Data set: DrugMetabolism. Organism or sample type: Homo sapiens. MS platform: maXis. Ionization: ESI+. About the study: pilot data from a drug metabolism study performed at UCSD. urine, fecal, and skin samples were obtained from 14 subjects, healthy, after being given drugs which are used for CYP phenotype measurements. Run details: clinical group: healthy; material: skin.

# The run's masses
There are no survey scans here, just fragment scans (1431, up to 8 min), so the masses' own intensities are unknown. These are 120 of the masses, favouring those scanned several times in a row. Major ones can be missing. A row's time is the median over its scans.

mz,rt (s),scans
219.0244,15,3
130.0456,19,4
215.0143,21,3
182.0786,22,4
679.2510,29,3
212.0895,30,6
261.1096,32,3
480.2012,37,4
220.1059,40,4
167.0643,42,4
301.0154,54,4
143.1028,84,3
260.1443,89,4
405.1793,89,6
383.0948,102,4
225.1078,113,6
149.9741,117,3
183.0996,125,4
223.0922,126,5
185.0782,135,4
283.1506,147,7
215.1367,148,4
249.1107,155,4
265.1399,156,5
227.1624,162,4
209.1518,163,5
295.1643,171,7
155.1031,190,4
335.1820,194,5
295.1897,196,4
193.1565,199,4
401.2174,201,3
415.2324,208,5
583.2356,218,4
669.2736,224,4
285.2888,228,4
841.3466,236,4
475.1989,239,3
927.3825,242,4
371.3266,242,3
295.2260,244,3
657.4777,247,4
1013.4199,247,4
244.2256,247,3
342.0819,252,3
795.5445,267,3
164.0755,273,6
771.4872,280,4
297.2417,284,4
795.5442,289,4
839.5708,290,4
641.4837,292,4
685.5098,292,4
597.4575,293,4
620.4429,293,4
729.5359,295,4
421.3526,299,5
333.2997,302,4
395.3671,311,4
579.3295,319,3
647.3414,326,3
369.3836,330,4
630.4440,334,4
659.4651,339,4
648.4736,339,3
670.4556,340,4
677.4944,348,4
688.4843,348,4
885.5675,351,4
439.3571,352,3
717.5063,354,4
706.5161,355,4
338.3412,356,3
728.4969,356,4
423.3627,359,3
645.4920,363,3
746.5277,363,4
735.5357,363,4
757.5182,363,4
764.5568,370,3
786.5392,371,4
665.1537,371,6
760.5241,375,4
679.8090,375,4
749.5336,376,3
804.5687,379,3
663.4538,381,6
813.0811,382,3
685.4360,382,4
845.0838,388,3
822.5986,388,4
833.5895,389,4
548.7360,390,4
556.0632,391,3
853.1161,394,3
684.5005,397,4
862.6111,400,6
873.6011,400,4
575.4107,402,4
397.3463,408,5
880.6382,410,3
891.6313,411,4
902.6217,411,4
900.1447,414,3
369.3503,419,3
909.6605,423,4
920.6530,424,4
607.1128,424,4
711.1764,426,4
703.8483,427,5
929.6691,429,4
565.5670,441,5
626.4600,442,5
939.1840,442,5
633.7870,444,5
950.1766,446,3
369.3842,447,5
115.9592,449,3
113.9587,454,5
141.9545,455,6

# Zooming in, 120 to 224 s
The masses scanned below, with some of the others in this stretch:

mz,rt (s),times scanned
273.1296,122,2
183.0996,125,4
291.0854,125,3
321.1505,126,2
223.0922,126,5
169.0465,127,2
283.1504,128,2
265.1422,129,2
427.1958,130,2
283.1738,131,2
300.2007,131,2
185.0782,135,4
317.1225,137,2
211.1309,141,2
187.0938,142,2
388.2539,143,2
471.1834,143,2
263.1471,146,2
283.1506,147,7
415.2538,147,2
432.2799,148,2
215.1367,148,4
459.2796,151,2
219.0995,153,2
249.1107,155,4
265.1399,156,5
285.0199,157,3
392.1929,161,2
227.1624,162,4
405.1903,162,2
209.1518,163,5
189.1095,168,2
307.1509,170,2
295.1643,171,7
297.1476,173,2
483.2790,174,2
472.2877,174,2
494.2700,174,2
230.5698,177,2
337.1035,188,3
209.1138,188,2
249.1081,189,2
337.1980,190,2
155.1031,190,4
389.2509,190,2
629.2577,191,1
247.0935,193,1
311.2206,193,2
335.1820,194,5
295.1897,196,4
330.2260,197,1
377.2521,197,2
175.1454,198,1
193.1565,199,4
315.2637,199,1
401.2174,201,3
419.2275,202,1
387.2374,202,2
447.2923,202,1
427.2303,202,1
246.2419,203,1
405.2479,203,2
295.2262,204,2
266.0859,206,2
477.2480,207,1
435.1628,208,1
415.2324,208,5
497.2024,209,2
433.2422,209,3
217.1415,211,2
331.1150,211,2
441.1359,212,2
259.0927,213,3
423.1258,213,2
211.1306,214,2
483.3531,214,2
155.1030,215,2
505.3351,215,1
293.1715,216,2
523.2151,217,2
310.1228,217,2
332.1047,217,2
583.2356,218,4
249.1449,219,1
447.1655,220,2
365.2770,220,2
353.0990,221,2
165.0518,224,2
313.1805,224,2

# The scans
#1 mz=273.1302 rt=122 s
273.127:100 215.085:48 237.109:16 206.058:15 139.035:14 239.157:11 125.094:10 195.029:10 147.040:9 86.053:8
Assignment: Mass differences fit 2 H2O to 237.109.

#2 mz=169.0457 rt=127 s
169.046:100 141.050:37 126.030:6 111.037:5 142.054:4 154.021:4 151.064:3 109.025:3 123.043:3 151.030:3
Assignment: Tentative composition C6H10NaO4+. A better scan would help confirm this.
Assigned peaks: m/z 109.025 C4H6NaO2+ loss of C2H4O2; m/z 141.050 C5H10NaO3+ loss of CO; m/z 169.046 C6H10NaO4+ precursor

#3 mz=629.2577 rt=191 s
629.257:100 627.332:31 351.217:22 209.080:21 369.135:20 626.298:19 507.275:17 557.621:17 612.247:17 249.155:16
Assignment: Tentative composition C33H41O12+. A better scan would help confirm this.

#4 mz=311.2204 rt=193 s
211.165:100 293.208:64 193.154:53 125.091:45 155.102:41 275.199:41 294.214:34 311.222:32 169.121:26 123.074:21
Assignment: Tentative composition C18H31O4+. A better scan would help confirm this. Some main peaks are unassigned, so the spectrum may be mixed.

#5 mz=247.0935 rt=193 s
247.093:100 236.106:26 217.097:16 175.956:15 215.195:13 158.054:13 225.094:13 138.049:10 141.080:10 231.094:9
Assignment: Tentative composition C12H16NaO4+. A better scan would help confirm this.

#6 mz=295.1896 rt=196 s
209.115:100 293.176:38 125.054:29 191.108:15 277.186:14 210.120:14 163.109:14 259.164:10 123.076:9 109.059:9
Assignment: Tentative composition C17H27O4+.
Assigned peaks: m/z 163.109 C11H15O+; m/z 209.115 C12H17O3+ loss of C5H10O

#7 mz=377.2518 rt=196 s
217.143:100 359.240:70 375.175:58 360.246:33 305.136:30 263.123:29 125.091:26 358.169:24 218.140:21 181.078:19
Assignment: Ion formula C19H37O7+; adduct and structure open. A better scan would help confirm this.

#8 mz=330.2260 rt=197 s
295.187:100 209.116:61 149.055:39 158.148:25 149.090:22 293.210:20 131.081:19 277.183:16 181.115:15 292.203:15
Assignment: Tentative composition C17H32NO5+. A better scan would help confirm this. Some main peaks are unassigned, so the spectrum may be mixed.

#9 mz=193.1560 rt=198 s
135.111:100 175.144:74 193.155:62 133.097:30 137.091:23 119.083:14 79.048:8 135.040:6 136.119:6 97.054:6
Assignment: Candidate ion formulas, none certain: C8H21N2O3+, score 0.49. Mass differences fit H2O to 175.144.

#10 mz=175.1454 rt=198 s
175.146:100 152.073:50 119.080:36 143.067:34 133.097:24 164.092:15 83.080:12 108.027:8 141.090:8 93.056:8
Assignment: Mass differences fit C3H6 to 133.097.

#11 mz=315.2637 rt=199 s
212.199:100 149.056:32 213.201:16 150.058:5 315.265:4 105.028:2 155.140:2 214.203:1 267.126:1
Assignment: Tentatively carboxymethyl-[3-(decanoylamino)propyl]-dimethylazanium, CCCCCCCCCC(=O)NCCC[N+](C)(C)CC(=O)O (C17H34N2O3, [M+H]+). A better scan would help confirm this.
Assigned peaks: m/z 212.199 C13H26NO+; m/z 315.265 C17H35N2O3+ precursor
Candidates for C17H35N2O3 [M+H]+, with the chance of each: 68% carboxymethyl-[3-(decanoylamino)propyl]-dimethylazanium, CCCCCCCCCC(=O)NCCC[N+](C)(C)CC(=O)O; 32% other

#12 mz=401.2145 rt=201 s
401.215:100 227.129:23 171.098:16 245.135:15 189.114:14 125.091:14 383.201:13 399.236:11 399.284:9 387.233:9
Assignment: Tentative composition C20H33O8+. This ion alone may not settle the call.

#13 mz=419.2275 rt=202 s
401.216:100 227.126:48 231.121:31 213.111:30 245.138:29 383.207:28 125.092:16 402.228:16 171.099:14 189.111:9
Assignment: Tentative composition C20H35O9+.
Assigned peaks: m/z 189.111 C9H17O4+; m/z 213.111 C11H17O4+; m/z 227.126 C12H19O4+; m/z 231.121 C11H19O5+; m/z 245.138 C12H21O5+; m/z 383.207 C20H31O7+ loss of 2 H2O; m/z 401.216 C20H33O8+ loss of H2O

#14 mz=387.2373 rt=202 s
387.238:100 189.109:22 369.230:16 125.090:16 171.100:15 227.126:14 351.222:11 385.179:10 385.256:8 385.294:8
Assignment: Ion formula C20H35O7+; adduct and structure open. This ion alone may not settle the call.

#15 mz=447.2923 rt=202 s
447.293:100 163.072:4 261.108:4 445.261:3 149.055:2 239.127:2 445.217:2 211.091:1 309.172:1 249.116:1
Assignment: Tentative composition C21H44NaO8+. This ion alone may not settle the call.

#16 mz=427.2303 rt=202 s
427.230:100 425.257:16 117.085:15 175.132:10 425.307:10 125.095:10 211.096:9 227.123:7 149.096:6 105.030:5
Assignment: Ion formula C20H36NaO8+; adduct and structure open. This ion alone may not settle the call.

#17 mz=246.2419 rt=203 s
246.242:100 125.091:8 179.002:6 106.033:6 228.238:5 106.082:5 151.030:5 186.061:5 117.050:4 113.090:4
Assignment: Tentative composition C14H32NO2+. A better scan would help confirm this.

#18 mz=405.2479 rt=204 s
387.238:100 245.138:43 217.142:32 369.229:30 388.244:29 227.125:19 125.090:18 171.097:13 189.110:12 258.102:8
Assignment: Tentative composition C20H37O8+.
Assigned peaks: m/z 189.110 C9H17O4+; m/z 217.142 C11H21O4+; m/z 227.125 C12H19O4+; m/z 245.138 C12H21O5+; m/z 369.229 C20H33O6+ loss of 2 H2O; m/z 387.238 C20H35O7+ loss of H2O

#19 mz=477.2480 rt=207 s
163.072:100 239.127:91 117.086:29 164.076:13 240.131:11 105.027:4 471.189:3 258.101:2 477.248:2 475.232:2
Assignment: Tentative composition C26H37O8+. A better scan would help confirm this. Some main peaks are unassigned, so the spectrum may be mixed.

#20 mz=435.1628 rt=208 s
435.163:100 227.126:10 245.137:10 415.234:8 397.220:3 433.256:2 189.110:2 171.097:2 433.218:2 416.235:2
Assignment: Tentative composition C20H28NaO9+. A better scan would help confirm this.
Assigned peaks: m/z 171.097 C7H16NaO3+; m/z 189.110 C9H17O4+; m/z 435.163 C20H28NaO9+ precursor

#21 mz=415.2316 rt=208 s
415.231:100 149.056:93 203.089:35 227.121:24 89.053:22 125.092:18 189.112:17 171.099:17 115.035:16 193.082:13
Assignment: Ion formula C21H35O8+; adduct and structure open. A better scan would help confirm this. Some main peaks are unassigned, so the spectrum may be mixed.

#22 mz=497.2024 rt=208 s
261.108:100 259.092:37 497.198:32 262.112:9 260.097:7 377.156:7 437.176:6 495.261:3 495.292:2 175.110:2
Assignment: Tentative composition C22H34NaO11+. A better scan would help confirm this.
Assigned peaks: m/z 259.092 C13H16NaO4+; m/z 261.108 C13H18NaO4+; m/z 437.176 C20H30NaO9+ loss of C2H4O2; m/z 497.198 C22H34NaO11+ precursor

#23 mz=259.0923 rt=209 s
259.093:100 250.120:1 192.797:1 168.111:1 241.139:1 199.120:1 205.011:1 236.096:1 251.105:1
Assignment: Tentative composition C13H16NaO4+. A better scan would help confirm this.

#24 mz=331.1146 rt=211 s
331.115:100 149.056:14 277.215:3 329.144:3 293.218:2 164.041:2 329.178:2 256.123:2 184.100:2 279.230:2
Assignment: Ion formula C18H19O6+; adduct and structure open. A better scan would help confirm this.

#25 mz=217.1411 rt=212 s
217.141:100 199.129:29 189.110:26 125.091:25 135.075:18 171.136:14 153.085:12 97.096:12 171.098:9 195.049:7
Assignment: Tentative composition C11H21O4+. A better scan would help confirm this.

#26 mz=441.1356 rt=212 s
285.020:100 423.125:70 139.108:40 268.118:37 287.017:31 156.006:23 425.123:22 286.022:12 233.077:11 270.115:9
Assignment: Tentative composition C19H26ClN4O4S+.
Assigned peaks: m/z 268.118 C13H19ClN3O+; m/z 270.115 C13H20NO3S+; m/z 285.020 C10H10ClN4O2S+; m/z 423.125 C19H24ClN4O3S+ loss of H2O

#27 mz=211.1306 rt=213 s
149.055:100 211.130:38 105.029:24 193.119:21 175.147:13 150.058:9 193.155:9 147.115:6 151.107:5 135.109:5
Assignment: Ion formula C12H19O3+; adduct and structure open. A better scan would help confirm this. Some main peaks are unassigned, so the spectrum may be mixed.

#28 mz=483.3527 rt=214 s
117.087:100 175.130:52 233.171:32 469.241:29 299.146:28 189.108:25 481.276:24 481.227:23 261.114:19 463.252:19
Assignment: Tentative composition C24H51O9+. A better scan would help confirm this. Some main peaks are unassigned, so the spectrum may be mixed.

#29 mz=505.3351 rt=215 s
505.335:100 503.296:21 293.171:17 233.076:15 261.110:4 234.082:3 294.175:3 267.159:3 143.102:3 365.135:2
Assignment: Tentative composition C24H50NaO9+. This ion alone may not settle the call.

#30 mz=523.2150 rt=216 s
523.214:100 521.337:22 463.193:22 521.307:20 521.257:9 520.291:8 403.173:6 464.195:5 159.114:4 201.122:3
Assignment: Tentative composition C24H36NaO11+. A better scan would help confirm this.

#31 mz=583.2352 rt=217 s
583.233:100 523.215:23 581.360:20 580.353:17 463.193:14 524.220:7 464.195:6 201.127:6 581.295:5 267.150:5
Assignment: Tentative composition C26H40NaO13+. A better scan would help confirm this.

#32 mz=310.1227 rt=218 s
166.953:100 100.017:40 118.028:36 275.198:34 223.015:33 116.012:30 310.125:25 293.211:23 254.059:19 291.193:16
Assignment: Mass differences fit C4H8 to 254.059.

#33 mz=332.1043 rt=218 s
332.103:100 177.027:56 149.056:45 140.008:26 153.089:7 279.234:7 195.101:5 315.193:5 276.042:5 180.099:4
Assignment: Tentative composition C12H24NNaO4PS+. This ion alone may not settle the call.

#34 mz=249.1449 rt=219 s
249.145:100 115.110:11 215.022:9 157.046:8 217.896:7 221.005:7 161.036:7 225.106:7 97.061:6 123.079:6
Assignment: Tentative composition C13H22NaO3+. This ion alone may not settle the call.

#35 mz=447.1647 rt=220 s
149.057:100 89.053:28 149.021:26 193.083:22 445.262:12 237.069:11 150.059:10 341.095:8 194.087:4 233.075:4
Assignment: Tentative composition C23H27O9+. A better scan would help confirm this. Some main peaks are unassigned, so the spectrum may be mixed.

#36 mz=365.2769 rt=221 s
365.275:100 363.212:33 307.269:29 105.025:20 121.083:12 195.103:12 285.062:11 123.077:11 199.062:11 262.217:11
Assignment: Tentative composition C19H38N2NaO3+. A better scan would help confirm this.

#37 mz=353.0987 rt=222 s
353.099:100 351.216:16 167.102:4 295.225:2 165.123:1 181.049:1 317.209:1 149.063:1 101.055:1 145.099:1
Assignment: Ion formula C18H18NaO6+; adduct and structure open. This ion alone may not settle the call.

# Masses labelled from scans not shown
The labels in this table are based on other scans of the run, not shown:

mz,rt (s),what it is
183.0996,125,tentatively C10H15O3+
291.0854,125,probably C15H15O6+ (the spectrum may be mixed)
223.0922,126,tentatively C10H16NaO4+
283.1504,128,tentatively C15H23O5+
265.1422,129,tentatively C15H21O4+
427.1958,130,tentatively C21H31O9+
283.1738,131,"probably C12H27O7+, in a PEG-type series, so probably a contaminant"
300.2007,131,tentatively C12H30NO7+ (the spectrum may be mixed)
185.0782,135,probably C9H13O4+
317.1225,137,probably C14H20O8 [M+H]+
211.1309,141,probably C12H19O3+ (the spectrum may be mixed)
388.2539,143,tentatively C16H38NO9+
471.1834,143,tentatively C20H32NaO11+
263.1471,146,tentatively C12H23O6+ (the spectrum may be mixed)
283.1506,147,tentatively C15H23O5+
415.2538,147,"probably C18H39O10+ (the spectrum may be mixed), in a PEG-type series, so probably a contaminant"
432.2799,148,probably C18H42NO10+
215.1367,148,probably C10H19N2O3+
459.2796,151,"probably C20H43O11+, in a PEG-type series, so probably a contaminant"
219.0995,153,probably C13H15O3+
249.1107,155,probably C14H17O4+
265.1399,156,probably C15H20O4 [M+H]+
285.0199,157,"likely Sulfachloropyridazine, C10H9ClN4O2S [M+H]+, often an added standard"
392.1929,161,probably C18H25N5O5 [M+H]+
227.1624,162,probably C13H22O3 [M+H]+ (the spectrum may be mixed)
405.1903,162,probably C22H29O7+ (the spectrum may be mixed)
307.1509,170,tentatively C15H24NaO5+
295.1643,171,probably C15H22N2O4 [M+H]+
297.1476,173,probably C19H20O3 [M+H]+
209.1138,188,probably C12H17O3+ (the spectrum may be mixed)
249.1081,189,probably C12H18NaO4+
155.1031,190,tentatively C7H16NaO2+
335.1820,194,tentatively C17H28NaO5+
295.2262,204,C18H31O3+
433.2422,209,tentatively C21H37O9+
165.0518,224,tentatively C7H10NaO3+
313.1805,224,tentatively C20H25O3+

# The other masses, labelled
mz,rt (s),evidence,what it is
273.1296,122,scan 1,unknown
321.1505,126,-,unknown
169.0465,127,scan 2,tentatively C6H10NaO4+
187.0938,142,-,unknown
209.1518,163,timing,probably [M+H-H2O]+ of the molecule that gives 227.1624 (C13H22O3)
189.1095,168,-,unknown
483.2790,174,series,"likely a PEG-type polymer or detergent, one of a series with steps of C2H4O"
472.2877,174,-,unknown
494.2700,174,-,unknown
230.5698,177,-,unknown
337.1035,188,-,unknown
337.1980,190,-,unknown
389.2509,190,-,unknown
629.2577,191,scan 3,tentatively C33H41O12+
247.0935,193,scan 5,tentatively C12H16NaO4+
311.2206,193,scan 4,tentatively C18H31O4+ (the spectrum may be mixed)
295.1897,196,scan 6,tentatively C17H27O4+
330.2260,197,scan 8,tentatively C17H32NO5+ (the spectrum may be mixed)
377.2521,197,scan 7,probably C19H37O7+
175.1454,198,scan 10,unknown
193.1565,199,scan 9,unknown
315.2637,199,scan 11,"tentatively carboxymethyl-[3-(decanoylamino)propyl]-dimethylazanium, C17H34N2O3 [M+H]+, usually a lab contaminant"
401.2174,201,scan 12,tentatively C20H33O8+
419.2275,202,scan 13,tentatively C20H35O9+
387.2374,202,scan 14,probably C20H35O7+
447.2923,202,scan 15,tentatively C21H44NaO8+
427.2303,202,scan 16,probably C20H36NaO8+
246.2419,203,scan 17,tentatively C14H32NO2+
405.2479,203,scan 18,tentatively C20H37O8+
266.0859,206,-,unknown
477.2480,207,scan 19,tentatively C26H37O8+ (the spectrum may be mixed)
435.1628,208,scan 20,tentatively C20H28NaO9+
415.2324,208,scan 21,probably C21H35O8+ (the spectrum may be mixed)
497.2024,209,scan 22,tentatively C22H34NaO11+
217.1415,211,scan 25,tentatively C11H21O4+
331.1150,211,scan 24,probably C18H19O6+
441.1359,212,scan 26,tentatively C19H26ClN4O4S+
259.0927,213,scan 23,tentatively C13H16NaO4+
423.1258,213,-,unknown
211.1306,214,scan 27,probably C12H19O3+ (the spectrum may be mixed)
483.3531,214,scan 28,tentatively C24H51O9+ (the spectrum may be mixed)
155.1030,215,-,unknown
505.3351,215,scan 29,tentatively C24H50NaO9+
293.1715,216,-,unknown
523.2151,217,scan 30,tentatively C24H36NaO11+
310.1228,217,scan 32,unknown
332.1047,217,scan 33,tentatively C12H24NNaO4PS+
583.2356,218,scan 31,tentatively C26H40NaO13+
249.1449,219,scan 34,tentatively C13H22NaO3+
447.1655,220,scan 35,tentatively C23H27O9+ (the spectrum may be mixed)
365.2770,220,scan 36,tentatively C19H38N2NaO3+
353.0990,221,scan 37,probably C18H18NaO6+

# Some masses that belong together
- At 162 s, 2 masses probably come from one molecule, C13H22O3: 227.1624 [M+H]+ and 209.1518 [M+H-H2O]+.